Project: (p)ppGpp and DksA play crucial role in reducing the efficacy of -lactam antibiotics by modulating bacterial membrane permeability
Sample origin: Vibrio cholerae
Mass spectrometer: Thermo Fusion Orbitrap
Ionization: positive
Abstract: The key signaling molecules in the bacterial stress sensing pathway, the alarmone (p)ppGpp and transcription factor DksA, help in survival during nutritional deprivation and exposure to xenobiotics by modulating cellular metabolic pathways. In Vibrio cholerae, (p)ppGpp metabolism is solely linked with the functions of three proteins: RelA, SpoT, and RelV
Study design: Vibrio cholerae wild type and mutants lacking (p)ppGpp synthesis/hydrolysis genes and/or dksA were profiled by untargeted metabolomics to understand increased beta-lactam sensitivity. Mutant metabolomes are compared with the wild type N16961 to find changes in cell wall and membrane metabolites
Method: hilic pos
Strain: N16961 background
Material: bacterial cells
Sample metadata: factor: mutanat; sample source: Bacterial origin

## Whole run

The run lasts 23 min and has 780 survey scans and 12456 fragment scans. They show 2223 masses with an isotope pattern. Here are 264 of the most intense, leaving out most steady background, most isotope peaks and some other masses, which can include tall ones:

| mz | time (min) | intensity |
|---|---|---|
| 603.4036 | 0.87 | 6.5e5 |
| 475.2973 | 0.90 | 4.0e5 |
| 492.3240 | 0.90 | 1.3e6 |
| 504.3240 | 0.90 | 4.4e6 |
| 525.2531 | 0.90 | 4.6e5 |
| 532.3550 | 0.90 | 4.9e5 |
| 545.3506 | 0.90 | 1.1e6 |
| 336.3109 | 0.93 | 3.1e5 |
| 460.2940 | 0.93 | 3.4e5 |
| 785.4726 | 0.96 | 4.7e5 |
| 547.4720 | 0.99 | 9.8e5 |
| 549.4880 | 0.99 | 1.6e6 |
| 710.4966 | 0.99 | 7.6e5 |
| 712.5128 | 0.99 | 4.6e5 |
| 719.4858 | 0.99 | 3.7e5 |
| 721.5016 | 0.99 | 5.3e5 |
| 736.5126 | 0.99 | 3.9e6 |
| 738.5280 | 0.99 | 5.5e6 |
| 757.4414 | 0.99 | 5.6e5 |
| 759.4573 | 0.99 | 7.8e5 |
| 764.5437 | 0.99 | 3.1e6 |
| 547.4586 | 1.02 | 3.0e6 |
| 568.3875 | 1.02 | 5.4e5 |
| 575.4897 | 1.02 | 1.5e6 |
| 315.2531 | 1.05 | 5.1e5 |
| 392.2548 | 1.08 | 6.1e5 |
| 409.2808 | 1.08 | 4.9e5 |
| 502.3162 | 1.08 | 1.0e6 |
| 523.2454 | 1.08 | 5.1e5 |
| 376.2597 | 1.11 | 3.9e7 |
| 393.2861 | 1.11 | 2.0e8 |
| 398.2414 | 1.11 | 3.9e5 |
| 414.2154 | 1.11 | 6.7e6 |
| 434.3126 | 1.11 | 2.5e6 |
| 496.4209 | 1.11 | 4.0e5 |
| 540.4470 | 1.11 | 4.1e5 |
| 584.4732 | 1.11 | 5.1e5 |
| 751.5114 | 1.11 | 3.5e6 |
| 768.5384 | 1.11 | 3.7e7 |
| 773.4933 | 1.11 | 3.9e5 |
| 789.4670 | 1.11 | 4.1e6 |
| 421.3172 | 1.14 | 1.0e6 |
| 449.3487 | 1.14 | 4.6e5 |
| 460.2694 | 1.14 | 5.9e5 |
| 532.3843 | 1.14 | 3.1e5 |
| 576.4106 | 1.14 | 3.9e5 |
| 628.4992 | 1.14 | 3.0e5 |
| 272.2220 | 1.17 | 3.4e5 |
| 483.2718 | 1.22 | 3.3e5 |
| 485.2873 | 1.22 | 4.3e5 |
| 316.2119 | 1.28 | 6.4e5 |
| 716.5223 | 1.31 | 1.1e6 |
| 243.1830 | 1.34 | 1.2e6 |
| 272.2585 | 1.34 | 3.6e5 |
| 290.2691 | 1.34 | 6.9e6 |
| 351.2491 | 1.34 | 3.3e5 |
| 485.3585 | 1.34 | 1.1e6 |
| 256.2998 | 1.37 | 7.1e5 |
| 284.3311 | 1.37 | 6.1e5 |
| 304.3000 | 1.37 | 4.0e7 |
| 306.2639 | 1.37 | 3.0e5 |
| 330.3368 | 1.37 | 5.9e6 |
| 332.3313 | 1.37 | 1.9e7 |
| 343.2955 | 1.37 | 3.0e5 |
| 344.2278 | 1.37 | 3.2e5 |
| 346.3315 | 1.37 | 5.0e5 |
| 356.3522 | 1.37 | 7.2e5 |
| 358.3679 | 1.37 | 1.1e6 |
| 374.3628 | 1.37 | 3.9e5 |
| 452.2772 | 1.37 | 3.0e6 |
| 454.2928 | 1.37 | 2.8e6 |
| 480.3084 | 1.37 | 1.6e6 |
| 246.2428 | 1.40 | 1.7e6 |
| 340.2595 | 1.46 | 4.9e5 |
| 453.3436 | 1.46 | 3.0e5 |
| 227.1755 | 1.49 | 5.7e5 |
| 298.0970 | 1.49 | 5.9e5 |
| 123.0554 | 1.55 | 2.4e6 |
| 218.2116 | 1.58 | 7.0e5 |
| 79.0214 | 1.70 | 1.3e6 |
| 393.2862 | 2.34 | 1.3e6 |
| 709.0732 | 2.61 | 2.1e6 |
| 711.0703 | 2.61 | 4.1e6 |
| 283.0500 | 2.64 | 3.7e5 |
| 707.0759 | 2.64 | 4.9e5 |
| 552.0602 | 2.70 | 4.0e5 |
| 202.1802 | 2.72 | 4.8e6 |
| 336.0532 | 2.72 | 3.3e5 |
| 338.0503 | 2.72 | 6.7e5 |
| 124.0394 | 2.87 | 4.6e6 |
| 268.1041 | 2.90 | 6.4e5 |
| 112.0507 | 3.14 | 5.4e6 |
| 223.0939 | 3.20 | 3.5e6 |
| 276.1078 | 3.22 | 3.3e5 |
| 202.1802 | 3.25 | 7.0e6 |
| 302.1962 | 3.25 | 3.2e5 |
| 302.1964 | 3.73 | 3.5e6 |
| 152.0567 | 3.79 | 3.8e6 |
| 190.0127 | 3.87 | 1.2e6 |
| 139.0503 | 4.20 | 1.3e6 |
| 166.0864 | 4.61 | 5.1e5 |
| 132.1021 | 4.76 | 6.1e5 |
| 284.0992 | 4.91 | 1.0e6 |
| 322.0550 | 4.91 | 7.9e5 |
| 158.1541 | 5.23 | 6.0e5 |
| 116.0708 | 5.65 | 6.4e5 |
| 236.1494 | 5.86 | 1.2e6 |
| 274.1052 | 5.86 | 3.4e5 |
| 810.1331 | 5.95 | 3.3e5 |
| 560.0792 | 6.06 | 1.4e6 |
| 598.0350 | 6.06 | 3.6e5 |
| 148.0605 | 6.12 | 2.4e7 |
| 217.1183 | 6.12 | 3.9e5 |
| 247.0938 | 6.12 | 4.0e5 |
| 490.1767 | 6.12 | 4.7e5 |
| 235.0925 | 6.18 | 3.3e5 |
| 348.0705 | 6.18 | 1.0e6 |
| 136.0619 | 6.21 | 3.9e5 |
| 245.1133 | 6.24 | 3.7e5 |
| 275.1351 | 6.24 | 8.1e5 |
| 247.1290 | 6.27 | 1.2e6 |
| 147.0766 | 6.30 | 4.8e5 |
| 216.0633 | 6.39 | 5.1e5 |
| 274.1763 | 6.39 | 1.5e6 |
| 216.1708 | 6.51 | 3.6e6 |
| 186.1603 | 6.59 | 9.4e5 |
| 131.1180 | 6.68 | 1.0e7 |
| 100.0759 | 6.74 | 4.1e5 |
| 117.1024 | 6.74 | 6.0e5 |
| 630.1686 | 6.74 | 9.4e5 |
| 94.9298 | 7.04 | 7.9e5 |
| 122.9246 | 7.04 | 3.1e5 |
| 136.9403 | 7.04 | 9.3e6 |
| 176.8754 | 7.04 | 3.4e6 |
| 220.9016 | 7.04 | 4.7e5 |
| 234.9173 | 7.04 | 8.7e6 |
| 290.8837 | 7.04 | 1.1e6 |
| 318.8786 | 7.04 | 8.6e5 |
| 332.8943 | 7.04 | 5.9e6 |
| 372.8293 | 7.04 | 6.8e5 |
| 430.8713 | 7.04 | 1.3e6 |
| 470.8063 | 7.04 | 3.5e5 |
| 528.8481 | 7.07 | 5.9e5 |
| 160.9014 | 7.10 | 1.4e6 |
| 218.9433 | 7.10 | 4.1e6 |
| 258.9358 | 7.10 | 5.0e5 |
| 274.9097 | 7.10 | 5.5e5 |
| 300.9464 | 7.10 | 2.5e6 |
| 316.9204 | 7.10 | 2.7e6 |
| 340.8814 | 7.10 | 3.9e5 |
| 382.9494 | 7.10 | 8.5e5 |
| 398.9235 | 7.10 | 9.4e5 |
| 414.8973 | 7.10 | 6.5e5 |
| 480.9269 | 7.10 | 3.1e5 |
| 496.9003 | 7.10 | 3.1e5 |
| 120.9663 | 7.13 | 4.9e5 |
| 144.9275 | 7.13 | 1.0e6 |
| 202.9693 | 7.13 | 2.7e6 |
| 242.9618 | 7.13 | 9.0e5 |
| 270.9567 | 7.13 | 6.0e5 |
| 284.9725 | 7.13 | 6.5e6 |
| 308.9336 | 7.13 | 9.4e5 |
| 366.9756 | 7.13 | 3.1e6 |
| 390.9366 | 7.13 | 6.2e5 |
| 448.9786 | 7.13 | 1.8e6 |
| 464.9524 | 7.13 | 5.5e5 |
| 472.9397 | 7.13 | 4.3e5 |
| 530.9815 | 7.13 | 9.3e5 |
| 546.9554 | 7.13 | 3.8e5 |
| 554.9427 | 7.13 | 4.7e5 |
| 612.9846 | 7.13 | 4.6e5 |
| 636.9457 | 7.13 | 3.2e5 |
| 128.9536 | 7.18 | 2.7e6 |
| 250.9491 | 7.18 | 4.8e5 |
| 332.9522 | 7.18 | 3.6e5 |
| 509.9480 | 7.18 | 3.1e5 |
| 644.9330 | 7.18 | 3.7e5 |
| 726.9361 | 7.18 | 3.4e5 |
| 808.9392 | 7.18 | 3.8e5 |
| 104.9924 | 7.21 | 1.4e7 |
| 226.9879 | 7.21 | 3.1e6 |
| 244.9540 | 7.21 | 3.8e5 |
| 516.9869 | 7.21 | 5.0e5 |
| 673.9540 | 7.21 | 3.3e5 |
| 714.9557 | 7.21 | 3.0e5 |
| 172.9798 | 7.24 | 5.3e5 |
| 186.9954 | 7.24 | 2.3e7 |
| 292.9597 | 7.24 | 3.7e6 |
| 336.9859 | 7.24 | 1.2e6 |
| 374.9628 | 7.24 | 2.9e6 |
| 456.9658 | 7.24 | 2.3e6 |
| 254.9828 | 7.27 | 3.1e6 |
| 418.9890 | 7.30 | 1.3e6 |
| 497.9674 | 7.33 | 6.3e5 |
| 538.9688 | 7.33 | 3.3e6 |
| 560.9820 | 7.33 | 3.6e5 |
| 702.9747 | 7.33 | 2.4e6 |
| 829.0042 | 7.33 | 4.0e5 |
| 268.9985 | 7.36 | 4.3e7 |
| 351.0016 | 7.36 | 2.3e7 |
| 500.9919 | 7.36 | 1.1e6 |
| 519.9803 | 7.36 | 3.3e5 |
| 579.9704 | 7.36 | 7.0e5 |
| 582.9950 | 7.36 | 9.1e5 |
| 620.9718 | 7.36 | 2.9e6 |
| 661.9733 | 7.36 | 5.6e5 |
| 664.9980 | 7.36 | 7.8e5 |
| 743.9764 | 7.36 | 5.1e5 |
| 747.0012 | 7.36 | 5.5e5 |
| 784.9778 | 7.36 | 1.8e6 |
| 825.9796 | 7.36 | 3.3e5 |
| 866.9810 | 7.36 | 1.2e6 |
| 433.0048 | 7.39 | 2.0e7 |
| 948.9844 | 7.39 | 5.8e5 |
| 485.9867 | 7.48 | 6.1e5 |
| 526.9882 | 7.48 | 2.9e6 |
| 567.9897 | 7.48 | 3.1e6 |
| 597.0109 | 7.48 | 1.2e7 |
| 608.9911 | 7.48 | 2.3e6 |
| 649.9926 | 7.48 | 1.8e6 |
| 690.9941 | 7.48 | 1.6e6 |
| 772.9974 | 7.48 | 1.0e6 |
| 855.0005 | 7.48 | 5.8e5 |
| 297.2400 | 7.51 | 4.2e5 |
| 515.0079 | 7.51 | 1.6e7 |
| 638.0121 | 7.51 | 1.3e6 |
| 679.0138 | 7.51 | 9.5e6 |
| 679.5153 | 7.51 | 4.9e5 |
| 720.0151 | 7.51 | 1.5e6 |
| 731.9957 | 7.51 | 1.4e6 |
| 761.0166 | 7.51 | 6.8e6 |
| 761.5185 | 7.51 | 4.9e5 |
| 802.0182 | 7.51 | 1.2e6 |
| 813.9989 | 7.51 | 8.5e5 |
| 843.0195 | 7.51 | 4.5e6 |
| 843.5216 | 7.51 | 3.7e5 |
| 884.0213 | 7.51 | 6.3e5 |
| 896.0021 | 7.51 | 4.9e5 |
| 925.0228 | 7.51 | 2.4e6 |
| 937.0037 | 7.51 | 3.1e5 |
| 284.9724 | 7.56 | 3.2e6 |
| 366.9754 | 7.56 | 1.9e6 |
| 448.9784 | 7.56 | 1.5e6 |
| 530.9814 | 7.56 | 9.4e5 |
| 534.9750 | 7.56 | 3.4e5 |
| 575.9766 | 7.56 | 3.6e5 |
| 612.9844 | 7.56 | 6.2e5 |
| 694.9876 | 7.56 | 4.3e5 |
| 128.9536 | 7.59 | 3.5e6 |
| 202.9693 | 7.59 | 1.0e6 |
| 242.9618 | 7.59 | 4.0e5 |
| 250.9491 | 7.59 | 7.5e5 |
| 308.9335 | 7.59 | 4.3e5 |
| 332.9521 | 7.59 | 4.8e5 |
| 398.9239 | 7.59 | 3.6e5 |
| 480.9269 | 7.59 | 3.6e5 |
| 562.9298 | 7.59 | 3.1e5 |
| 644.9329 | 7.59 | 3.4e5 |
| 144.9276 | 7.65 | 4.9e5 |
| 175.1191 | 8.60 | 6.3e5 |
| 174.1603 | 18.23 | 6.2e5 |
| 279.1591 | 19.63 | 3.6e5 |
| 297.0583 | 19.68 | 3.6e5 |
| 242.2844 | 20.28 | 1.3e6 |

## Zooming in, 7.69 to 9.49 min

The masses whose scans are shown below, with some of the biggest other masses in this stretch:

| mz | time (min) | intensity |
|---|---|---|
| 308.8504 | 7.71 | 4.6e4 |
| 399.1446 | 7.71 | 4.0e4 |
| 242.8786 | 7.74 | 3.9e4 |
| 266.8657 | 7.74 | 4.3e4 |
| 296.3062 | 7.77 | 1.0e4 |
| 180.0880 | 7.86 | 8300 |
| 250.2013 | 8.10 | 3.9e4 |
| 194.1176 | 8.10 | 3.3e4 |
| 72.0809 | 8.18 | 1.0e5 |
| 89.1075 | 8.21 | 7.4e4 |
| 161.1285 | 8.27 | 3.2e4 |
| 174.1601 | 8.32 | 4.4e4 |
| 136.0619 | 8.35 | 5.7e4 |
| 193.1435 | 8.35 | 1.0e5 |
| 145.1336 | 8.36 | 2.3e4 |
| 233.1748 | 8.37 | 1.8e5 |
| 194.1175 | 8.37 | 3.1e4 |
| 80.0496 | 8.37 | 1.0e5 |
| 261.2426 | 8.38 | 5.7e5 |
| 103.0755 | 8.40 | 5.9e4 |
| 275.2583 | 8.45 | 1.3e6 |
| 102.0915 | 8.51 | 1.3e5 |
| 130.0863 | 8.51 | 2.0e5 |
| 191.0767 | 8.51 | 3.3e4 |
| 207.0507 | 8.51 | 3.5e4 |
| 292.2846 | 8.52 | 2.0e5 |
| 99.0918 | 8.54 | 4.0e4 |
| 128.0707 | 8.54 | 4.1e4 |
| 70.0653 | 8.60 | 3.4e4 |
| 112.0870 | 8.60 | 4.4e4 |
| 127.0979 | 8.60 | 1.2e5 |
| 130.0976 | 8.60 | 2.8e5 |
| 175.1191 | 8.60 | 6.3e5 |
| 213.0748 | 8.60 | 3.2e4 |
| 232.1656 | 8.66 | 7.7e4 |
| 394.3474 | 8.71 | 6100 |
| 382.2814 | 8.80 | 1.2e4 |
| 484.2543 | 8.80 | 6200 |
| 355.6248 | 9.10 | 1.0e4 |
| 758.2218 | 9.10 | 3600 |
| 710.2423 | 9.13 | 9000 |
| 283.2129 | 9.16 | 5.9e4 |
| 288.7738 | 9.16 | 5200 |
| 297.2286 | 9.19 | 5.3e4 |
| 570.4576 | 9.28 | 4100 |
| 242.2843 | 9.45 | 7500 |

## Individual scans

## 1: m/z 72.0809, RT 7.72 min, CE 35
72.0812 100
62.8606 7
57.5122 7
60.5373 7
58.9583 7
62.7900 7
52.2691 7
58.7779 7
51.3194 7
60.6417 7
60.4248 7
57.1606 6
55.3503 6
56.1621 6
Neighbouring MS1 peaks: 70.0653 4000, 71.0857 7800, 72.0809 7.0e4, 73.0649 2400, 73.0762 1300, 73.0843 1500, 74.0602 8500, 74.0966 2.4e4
Ion formula C4H10N+; adduct and structure open. A better scan would help confirm this.

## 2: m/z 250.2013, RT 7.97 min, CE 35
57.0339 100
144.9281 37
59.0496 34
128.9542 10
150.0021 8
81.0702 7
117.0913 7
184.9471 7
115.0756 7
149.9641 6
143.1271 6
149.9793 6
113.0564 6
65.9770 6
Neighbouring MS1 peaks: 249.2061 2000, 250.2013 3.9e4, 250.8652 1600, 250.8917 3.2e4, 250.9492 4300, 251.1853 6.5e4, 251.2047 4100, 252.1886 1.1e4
Ion formula C12H28NO4+; adduct and structure open. Another ion of the same compound would help confirm this. Confidence 0.98.
Annotated peaks: 117.0913 = C6H13O2+ loss of C6H15NO2; 115.0756 = C6H11O2+; 81.0702 = C6H9+; 59.0496 = C3H7O+ loss of C9H21NO3; 57.0339 = C3H5O+

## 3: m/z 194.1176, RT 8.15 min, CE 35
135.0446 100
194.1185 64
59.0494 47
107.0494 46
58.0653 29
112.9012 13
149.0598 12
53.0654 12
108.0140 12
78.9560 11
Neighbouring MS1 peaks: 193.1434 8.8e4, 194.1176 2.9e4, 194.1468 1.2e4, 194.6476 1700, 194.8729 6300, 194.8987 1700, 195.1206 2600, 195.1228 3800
Ion formula C11H16NO2+; adduct and structure open. Confidence 1.00.
Chance of each structure for C11H16NO2 [M]+: (4-carboxyphenyl)methyl-trimethylazanium, C[N+](C)(C)Cc1ccc(C(=O)O)cc1 0.33; other 0.67
Annotated peaks: 194.1185 = C11H16NO2+ precursor; 149.0598 = C9H9O2+ loss of C2H7N; 135.0446 = C8H7O2+ loss of C3H9N; 107.0494 = C7H7O+ loss of C4H9NO; 59.0494 = C3H7O+ loss of C8H9NO; 58.0653 = C3H8N+ loss of C8H8O2

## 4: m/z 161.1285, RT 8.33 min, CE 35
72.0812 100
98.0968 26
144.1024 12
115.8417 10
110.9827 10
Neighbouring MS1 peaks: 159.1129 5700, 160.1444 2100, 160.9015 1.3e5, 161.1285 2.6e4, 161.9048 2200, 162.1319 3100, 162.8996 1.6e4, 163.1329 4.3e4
Ion formula C7H17N2O2+; adduct and structure open. Confidence 1.00.
Annotated peaks: 144.1024 = C7H14NO2+ loss of NH3; 98.0968 = C6H12N+ loss of CH5NO2; 72.0812 = C4H10N+ loss of C3H7NO2

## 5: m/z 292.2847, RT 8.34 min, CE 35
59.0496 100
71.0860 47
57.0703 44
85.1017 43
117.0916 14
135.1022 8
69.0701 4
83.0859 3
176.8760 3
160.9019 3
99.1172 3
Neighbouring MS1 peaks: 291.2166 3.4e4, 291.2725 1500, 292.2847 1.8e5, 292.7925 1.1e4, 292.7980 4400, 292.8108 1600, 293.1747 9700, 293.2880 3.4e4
Ion C16H38NO3+, likely [M+NH4]+ of C16H34O3; structure open. Confidence 0.95.
Annotated peaks: 135.1022 = C6H15O3+ loss of C10H23N; 117.0916 = C6H13O2+; 85.1017 = C6H13+; 71.0860 = C5H11+; 59.0496 = C3H7O+; 57.0703 = C4H9+

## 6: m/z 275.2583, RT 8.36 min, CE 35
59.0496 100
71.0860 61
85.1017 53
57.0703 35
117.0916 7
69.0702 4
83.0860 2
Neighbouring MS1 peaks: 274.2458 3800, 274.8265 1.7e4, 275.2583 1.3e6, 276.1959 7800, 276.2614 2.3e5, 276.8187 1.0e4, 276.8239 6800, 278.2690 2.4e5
Ion C16H35O3+, likely [M+H]+ of C16H34O3; structure open. Confidence 0.99.
Chance of each structure for C16H34O3 [M+H]+: 1-(1-decoxypropan-2-yloxy)propan-2-ol, CCCCCCCCCCOCC(C)OCC(C)O 0.11; CC(C)CCCC(C)CCOCC(C)OCC(C)O (in silico) 0.08; other 0.81
Annotated peaks: 117.0916 = C6H13O2+ loss of C10H22O; 85.1017 = C6H13+ loss of C10H22O3; 71.0860 = C5H11+; 69.0702 = C5H9+; 59.0496 = C3H7O+; 57.0703 = C4H9+

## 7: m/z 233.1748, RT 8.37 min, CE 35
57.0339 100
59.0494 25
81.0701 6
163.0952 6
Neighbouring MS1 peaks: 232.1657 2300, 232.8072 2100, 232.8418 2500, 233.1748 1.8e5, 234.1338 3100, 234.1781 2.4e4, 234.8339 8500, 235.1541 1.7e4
Ion formula C12H25O4+; adduct and structure open. Confidence 0.98.
Chance of each structure: C=CCOCC(C)OCC(C)OCC(C)O as [M+H]+ 0.05; Tetrapropylene glycol, CC(O)COC(C)COC(C)COC(C)CO as [M+H-H2O]+ 0.05; other 0.90
Annotated peaks: 81.0701 = C6H9+; 59.0494 = C3H7O+ loss of C9H18O3; 57.0339 = C3H5O+ loss of C9H20O3

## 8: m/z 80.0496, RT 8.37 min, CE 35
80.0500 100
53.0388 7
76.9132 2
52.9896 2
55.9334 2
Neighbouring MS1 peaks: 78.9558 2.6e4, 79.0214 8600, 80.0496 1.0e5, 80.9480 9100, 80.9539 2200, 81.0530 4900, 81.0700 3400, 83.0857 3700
Ion formula C5H6N+; adduct and structure open. May be an in-source fragment. Confidence 1.00.
Annotated peaks: 80.0500 = C5H6N+ precursor; 53.0388 = C4H5+ loss of HCN

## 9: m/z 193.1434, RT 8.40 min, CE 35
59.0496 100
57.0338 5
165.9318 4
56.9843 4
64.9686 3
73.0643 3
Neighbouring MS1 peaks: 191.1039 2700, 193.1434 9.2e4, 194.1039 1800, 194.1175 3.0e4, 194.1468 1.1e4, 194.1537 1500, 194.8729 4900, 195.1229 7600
Ion C9H21O4+, likely [M+H]+ of C9H20O4; structure open. Confidence 0.97. Likely class: Organooxygen compounds.
Chance of each structure for C9H20O4 [M+H]+: 2-[2-(2-hydroxypropoxy)propoxy]propan-1-ol, CC(O)COC(C)COC(C)CO 0.19; 1-[2-(2-hydroxypropoxy)propoxy]propan-2-ol, CC(O)COCC(C)OCC(C)O 0.10; 3-[3-(3-hydroxypropoxy)propoxy]propan-1-ol, OCCCOCCCOCCCO 0.07; other 0.64
Annotated peaks: 59.0496 = C3H7O+ loss of C6H14O3; 57.0338 = C3H5O+

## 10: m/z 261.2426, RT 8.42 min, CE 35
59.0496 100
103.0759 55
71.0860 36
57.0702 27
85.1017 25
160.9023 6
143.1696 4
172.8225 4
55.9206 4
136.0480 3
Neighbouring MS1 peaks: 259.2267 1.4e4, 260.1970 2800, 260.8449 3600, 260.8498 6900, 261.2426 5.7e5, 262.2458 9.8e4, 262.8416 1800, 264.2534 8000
Ion C15H33O3+, likely [M+H]+ of C15H32O3; structure open. Confidence 0.96. Likely class: Organooxygen compounds.
Chance of each structure for C15H32O3 [M+H]+: 1-[2-(2-methoxyethoxy)ethoxy]decane, CCCCCCCCCCOCCOCCOC 0.45; other 0.55
Annotated peaks: 103.0759 = C5H11O2+ loss of C10H22O; 85.1017 = C6H13+ loss of C9H20O3; 71.0860 = C5H11+ loss of C10H22O3; 59.0496 = C3H7O+; 57.0702 = C4H9+

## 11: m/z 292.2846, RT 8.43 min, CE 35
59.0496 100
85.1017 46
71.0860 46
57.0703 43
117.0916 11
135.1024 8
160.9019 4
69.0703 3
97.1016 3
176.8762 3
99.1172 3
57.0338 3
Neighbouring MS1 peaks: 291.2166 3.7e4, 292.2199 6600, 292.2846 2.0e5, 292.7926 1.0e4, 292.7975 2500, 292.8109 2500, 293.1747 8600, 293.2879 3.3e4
Ion C16H38NO3+, likely [M+NH4]+ of C16H34O3; structure open. Confidence 0.95.
Annotated peaks: 135.1024 = C6H15O3+ loss of C10H23N; 117.0916 = C6H13O2+; 85.1017 = C6H13+; 71.0860 = C5H11+; 59.0496 = C3H7O+; 57.0703 = C4H9+

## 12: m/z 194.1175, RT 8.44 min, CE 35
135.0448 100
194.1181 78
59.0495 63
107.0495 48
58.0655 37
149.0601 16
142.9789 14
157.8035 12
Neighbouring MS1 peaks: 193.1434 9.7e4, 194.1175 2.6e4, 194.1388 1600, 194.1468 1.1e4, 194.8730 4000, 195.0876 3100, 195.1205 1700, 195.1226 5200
Ion formula C11H16NO2+; adduct and structure open. Confidence 1.00.
Chance of each structure for C11H16NO2 [M]+: (4-carboxyphenyl)methyl-trimethylazanium, C[N+](C)(C)Cc1ccc(C(=O)O)cc1 0.33; other 0.67
Annotated peaks: 194.1181 = C11H16NO2+ precursor; 149.0601 = C9H9O2+ loss of C2H7N; 135.0448 = C8H7O2+ loss of C3H9N; 107.0495 = C7H7O+ loss of C4H9NO; 59.0495 = C3H7O+ loss of C8H9NO; 58.0655 = C3H8N+ loss of C8H8O2

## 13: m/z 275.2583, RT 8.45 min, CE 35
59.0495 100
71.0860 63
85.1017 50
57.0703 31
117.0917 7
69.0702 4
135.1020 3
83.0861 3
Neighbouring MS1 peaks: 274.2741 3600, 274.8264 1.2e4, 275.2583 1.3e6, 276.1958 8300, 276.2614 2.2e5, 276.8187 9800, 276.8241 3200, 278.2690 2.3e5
Ion C16H35O3+, likely [M+H]+ of C16H34O3; structure open. Confidence 0.99.
Chance of each structure for C16H34O3 [M+H]+: 1-(1-decoxypropan-2-yloxy)propan-2-ol, CCCCCCCCCCOCC(C)OCC(C)O 0.11; CC(C)CCCC(C)CCOCC(C)OCC(C)O (in silico) 0.08; other 0.81
Annotated peaks: 117.0917 = C6H13O2+ loss of C10H22O; 85.1017 = C6H13+ loss of C10H22O3; 71.0860 = C5H11+; 69.0702 = C5H9+; 59.0495 = C3H7O+; 57.0703 = C4H9+

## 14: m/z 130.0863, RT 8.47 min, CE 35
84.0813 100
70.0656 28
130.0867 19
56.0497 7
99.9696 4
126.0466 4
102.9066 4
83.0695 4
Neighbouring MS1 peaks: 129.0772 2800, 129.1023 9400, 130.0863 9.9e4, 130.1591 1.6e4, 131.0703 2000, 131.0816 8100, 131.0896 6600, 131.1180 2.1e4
Ion formula C6H12NO2+; adduct and structure open. Confidence 1.00. Likely class: Carboxylic acids and derivatives.
Annotated peaks: 130.0867 = C6H12NO2+ precursor; 84.0813 = C5H10N+ loss of CH2O2; 70.0656 = C4H8N+ loss of C2H4O2; 56.0497 = C3H6N+ loss of C3H6O2

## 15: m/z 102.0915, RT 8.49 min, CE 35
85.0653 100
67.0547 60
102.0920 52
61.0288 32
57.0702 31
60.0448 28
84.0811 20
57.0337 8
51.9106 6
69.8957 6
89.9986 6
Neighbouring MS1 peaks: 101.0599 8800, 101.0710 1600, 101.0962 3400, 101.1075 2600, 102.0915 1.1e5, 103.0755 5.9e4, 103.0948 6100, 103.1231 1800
Ion formula C5H12NO+; adduct and structure open. Confidence 1.00.
Annotated peaks: 102.0920 = C5H12NO+ precursor; 85.0653 = C5H9O+ loss of NH3; 84.0811 = C5H10N+ loss of H2O; 67.0547 = C5H7+ loss of H2O + NH3; 60.0448 = C2H6NO+ loss of C3H6; 57.0702 = C4H9+ loss of CH3NO; 57.0337 = C3H5O+ loss of C2H7N

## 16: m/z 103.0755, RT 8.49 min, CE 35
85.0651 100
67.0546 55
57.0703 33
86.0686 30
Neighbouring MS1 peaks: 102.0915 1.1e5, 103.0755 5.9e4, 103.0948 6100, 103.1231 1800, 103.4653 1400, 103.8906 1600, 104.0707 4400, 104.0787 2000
Ion C5H11O2+, likely [M+H]+ of C5H10O2; structure open. Confidence 0.99.
Chance of each structure for C5H10O2 [M+H]+: Tetrahydrofurfuryl alcohol, OCC1CCCO1 0.10; 5-hydroxypentan-2-one, CC(=O)CCCO 0.03; other 0.87
Annotated peaks: 85.0651 = C5H9O+ loss of H2O; 67.0546 = C5H7+ loss of 2 H2O; 57.0703 = C4H9+ loss of CH2O2

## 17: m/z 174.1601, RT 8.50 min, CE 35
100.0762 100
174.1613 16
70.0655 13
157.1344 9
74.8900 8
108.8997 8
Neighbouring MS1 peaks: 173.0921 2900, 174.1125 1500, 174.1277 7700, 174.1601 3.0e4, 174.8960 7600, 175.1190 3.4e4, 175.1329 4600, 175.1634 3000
Ion C8H20N3O+, likely [M+H]+ of C8H19N3O; structure open. Confidence 0.97. Likely class: Carboxylic acids and derivatives.
Chance of each structure for C8H19N3O [M+H]+: N-[3-(3-aminopropylamino)propyl]acetamide, CC(=O)NCCCNCCCN 0.21; N,N-bis(3-aminopropyl)acetamide, CC(=O)N(CCCN)CCCN 0.08; other 0.71
Annotated peaks: 174.1613 = C8H20N3O+ precursor; 157.1344 = C8H17N2O+ loss of NH3; 100.0762 = C5H10NO+ loss of C3H10N2; 70.0655 = C4H8N+ loss of C4H12N2O

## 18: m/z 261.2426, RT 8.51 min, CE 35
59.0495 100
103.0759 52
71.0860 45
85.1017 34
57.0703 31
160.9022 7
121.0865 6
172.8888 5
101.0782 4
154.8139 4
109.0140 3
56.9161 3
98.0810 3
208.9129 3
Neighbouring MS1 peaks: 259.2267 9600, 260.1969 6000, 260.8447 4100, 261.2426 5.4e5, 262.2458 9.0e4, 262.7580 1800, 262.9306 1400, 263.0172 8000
Ion C15H33O3+, likely [M+H]+ of C15H32O3; structure open. Confidence 0.96. Likely class: Organooxygen compounds.
Chance of each structure for C15H32O3 [M+H]+: 1-[2-(2-methoxyethoxy)ethoxy]decane, CCCCCCCCCCOCCOCCOC 0.45; other 0.55
Annotated peaks: 121.0865 = C5H13O3+ loss of C10H20; 103.0759 = C5H11O2+ loss of C10H22O; 85.1017 = C6H13+ loss of C9H20O3; 71.0860 = C5H11+ loss of C10H22O3; 59.0495 = C3H7O+; 57.0703 = C4H9+

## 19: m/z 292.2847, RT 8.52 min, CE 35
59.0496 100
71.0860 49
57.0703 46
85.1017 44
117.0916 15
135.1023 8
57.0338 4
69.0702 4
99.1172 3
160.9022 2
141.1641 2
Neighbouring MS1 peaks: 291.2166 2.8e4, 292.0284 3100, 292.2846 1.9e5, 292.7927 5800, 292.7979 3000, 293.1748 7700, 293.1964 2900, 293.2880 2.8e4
Ion C16H38NO3+, likely [M+NH4]+ of C16H34O3; structure open. Confidence 0.95.
Annotated peaks: 135.1023 = C6H15O3+ loss of C10H23N; 117.0916 = C6H13O2+; 85.1017 = C6H13+; 71.0860 = C5H11+; 59.0496 = C3H7O+; 57.0703 = C4H9+

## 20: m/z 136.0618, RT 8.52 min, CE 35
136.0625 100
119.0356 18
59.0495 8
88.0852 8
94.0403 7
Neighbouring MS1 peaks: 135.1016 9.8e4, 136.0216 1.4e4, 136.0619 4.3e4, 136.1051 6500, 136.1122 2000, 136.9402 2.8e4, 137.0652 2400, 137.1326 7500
Ion formula C5H6N5+; adduct and structure open. Confidence 1.00. Likely class: Imidazopyrimidines.
Annotated peaks: 136.0625 = C5H6N5+ precursor; 119.0356 = C5H3N4+ loss of NH3; 94.0403 = C4H4N3+ loss of CH2N2

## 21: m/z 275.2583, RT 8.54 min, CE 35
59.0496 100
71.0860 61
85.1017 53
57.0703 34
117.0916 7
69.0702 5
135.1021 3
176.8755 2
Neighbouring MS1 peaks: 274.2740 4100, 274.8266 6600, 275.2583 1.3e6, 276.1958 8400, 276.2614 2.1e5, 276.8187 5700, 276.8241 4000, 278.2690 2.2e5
Ion C16H35O3+, likely [M+H]+ of C16H34O3; structure open. Confidence 0.99.
Chance of each structure for C16H34O3 [M+H]+: 1-(1-decoxypropan-2-yloxy)propan-2-ol, CCCCCCCCCCOCC(C)OCC(C)O 0.11; CC(C)CCCC(C)CCOCC(C)OCC(C)O (in silico) 0.08; other 0.81
Annotated peaks: 117.0916 = C6H13O2+ loss of C10H22O; 85.1017 = C6H13+ loss of C10H22O3; 71.0860 = C5H11+; 69.0702 = C5H9+; 59.0496 = C3H7O+; 57.0703 = C4H9+

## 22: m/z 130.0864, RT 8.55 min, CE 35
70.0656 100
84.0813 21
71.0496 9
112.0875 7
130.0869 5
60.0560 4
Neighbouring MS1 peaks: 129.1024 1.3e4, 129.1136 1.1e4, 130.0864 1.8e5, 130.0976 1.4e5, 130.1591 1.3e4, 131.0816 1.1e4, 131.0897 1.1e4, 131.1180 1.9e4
Ion formula C6H12NO2+; adduct and structure open. Confidence 1.00.
Annotated peaks: 130.0869 = C6H12NO2+ precursor; 84.0813 = C5H10N+ loss of CH2O2; 71.0496 = C4H7O+ loss of C2H5NO; 70.0656 = C4H8N+ loss of C2H4O2

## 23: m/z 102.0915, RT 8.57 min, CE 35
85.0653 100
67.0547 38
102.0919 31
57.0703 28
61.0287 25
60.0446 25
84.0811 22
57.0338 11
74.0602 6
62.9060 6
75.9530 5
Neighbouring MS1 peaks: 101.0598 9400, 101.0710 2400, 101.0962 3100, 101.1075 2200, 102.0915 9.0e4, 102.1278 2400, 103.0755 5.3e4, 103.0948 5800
Ion formula C5H12NO+; adduct and structure open. Confidence 1.00.
Annotated peaks: 102.0919 = C5H12NO+ precursor; 85.0653 = C5H9O+ loss of NH3; 84.0811 = C5H10N+ loss of H2O; 74.0602 = C3H8NO+ loss of C2H4; 67.0547 = C5H7+ loss of H2O + NH3; 60.0446 = C2H6NO+ loss of C3H6; 57.0703 = C4H9+ loss of CH3NO; 57.0338 = C3H5O+ loss of C2H7N

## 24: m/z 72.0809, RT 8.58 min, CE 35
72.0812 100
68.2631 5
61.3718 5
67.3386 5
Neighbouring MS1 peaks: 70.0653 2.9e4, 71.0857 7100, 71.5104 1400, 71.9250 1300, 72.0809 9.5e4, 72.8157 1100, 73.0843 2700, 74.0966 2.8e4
Ion formula C4H10N+; adduct and structure open. Another ion of the same compound would help confirm this.

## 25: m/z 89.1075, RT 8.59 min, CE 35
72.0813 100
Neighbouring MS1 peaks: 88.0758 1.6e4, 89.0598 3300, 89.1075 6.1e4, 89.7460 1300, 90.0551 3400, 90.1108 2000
Ion C4H13N2+, likely [M+H]+ of C4H12N2; structure open. Confidence 0.96. Likely class: Organonitrogen compounds.
Chance of each structure for C4H12N2 [M+H]+: Putrescine, NCCCCN 0.37; 1,1-Dimethylethylenediamine, CN(C)CCN 0.05; other 0.58
Annotated peaks: 72.0813 = C4H10N+ loss of NH3

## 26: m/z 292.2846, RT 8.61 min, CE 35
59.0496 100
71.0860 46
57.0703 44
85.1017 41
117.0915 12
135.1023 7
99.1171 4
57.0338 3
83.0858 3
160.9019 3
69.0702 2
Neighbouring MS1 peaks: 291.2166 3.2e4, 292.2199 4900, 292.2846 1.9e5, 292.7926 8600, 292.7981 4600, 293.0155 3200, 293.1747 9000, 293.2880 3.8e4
Ion C16H38NO3+, likely [M+NH4]+ of C16H34O3; structure open. Confidence 0.95.
Annotated peaks: 135.1023 = C6H15O3+ loss of C10H23N; 117.0915 = C6H13O2+; 85.1017 = C6H13+; 71.0860 = C5H11+; 59.0496 = C3H7O+; 57.0703 = C4H9+

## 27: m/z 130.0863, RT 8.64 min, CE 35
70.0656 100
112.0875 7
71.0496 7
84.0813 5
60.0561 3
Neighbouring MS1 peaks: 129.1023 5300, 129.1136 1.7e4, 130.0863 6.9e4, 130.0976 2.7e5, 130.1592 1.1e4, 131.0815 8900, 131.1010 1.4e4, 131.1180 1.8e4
Ion C6H12NO2+, likely [M+H]+ of C6H11NO2; structure open. Confidence 0.87. The spectrum may be mixed.
Annotated peaks: 84.0813 = C5H10N+ loss of CH2O2; 71.0496 = C4H7O+ loss of C2H5NO; 70.0656 = C4H8N+ loss of C2H4O2

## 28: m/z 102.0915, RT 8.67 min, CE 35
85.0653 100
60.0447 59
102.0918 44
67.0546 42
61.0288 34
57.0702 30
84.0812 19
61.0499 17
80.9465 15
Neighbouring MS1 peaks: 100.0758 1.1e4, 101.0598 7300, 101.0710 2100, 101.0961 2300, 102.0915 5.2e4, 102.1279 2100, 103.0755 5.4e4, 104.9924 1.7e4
Ion formula C5H12NO+; adduct and structure open. Confidence 1.00.
Annotated peaks: 102.0918 = C5H12NO+ precursor; 85.0653 = C5H9O+ loss of NH3; 84.0812 = C5H10N+ loss of H2O; 67.0546 = C5H7+ loss of H2O + NH3; 60.0447 = C2H6NO+ loss of C3H6; 57.0702 = C4H9+ loss of CH3NO

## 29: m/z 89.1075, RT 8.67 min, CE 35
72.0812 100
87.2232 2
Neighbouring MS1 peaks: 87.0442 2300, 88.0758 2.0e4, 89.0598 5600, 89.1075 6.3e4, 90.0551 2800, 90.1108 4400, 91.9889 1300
Ion C4H13N2+, likely [M+H]+ of C4H12N2; structure open. Confidence 0.78. Likely class: Organonitrogen compounds. A better scan would help confirm this.
Chance of each structure for C4H12N2 [M+H]+: Putrescine, NCCCCN 0.33; 1,1-Dimethylethylenediamine, CN(C)CCN 0.06; 1-N'-ethylethane-1,1-diamine, CCNC(C)N 0.03; other 0.58
Annotated peaks: 72.0812 = C4H10N+ loss of NH3

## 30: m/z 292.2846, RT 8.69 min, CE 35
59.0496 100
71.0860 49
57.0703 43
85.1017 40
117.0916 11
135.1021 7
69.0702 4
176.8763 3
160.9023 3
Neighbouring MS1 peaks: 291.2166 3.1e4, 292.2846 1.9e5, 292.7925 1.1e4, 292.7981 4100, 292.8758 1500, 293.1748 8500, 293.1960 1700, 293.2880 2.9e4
Ion C16H38NO3+, likely [M+NH4]+ of C16H34O3; structure open. Confidence 0.95.
Annotated peaks: 135.1021 = C6H15O3+ loss of C10H23N; 117.0916 = C6H13O2+; 85.1017 = C6H13+; 71.0860 = C5H11+; 59.0496 = C3H7O+; 57.0703 = C4H9+

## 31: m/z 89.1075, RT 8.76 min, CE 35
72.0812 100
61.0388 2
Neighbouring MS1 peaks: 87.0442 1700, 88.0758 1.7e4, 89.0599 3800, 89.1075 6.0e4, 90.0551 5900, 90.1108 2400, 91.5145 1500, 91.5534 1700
Ion C4H13N2+, likely [M+H]+ of C4H12N2; structure open. Confidence 0.86. Likely class: Organonitrogen compounds.
Annotated peaks: 72.0812 = C4H10N+ loss of NH3

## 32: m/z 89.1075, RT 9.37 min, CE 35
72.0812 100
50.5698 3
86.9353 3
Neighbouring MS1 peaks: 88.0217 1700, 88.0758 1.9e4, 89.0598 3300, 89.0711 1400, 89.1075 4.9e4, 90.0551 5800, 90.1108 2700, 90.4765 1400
Ion C4H13N2+, likely [M+H]+ of C4H12N2; structure open. Confidence 0.72. Likely class: Organonitrogen compounds. A better scan would help confirm this.
Chance of each structure for C4H12N2 [M+H]+: Putrescine, NCCCCN 0.14; 1,1-Dimethylethylenediamine, CN(C)CCN 0.05; N-Ethylethylenediamine, CCNCCN 0.04; 3-aminopropyl(methanidyl)azanium, [CH2-][NH2+]CCCN 0.03; other 0.74
Annotated peaks: 72.0812 = C4H10N+ loss of NH3

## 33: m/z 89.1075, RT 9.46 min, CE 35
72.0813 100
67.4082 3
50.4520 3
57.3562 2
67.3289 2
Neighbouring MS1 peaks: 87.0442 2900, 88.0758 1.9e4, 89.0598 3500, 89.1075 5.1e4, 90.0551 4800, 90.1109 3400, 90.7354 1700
Ion C4H13N2+, likely [M+H]+ of C4H12N2; structure open. Confidence 0.81. Likely class: Organonitrogen compounds. A better scan would help confirm this.
Chance of each structure for C4H12N2 [M+H]+: Putrescine, NCCCCN 0.33; 1,1-Dimethylethylenediamine, CN(C)CCN 0.05; other 0.62
Annotated peaks: 72.0813 = C4H10N+ loss of NH3

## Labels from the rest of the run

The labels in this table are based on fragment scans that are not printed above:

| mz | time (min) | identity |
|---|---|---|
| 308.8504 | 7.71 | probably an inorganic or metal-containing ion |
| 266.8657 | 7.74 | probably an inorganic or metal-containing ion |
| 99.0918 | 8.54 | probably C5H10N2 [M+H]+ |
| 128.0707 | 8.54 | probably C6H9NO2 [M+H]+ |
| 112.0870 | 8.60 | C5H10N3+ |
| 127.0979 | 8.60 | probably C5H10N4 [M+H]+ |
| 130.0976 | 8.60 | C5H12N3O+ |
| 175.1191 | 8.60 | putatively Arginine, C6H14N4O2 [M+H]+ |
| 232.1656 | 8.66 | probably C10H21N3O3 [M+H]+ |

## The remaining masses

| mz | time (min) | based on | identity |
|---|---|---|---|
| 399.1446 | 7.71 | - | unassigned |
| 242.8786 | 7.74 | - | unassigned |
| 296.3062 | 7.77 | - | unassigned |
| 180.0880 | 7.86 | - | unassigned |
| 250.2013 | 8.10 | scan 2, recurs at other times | probably C12H28NO4+ (perhaps background, or a peak's tail) |
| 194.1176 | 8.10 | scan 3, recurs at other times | C11H16NO2+ (perhaps background, or a peak's tail) |
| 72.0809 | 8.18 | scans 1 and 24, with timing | probably [M+H-NH3]+ of the molecule that gives 89.1075 (C4H12N2) |
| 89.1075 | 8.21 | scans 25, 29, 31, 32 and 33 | probably C4H12N2 [M+H]+ |
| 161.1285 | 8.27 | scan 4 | C7H17N2O2+ |
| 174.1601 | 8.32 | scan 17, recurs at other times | probably C8H19N3O [M+H]+ (perhaps background, or a peak's tail) |
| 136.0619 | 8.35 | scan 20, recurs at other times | C5H6N5+ (perhaps background, or a peak's tail) |
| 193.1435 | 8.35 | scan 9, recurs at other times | probably C9H20O4 [M+H]+ (perhaps background, or a peak's tail) |
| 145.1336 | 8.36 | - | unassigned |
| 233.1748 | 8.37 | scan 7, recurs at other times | C12H25O4+ (perhaps background, or a peak's tail) |
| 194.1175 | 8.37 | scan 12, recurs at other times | C11H16NO2+ (perhaps background, or a peak's tail) |
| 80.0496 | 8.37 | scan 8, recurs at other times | C5H6N+ (perhaps background, or a peak's tail) |
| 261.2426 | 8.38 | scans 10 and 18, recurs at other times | probably C15H32O3 [M+H]+ (perhaps background, or a peak's tail) |
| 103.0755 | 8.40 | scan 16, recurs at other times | probably C5H10O2 [M+H]+ (perhaps background, or a peak's tail) |
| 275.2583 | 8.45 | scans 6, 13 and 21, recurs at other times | probably C16H34O3 [M+H]+ (perhaps background, or a peak's tail) |
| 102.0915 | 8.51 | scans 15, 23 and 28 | C5H12NO+ |
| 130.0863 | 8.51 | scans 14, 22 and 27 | probably C6H11NO2 [M+H]+ (the spectrum may be mixed) |
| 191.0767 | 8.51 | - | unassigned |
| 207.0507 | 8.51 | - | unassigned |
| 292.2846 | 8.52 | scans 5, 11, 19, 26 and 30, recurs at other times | probably C16H34O3 [M+NH4]+ (perhaps background, or a peak's tail) |
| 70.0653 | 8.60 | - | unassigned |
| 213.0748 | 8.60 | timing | probably [M+K]+ of the molecule that gives 175.1191 (putatively Arginine) |
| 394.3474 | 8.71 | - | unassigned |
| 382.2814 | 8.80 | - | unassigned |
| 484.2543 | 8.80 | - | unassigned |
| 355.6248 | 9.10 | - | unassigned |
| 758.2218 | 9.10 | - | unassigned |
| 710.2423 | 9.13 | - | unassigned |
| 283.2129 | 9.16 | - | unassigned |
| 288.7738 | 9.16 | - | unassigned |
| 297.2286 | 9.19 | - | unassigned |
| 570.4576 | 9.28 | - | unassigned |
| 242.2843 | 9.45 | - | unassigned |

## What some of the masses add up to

- At 8.21 min, 2 masses probably come from one molecule, C4H12N2: 89.1075 [M+H]+ and 72.0809 [M+H-NH3]+.
- At 8.60 min, 2 masses probably come from one molecule, putatively Arginine (C6H14N4O2): 175.1191 [M+H]+ and 213.0748 [M+K]+.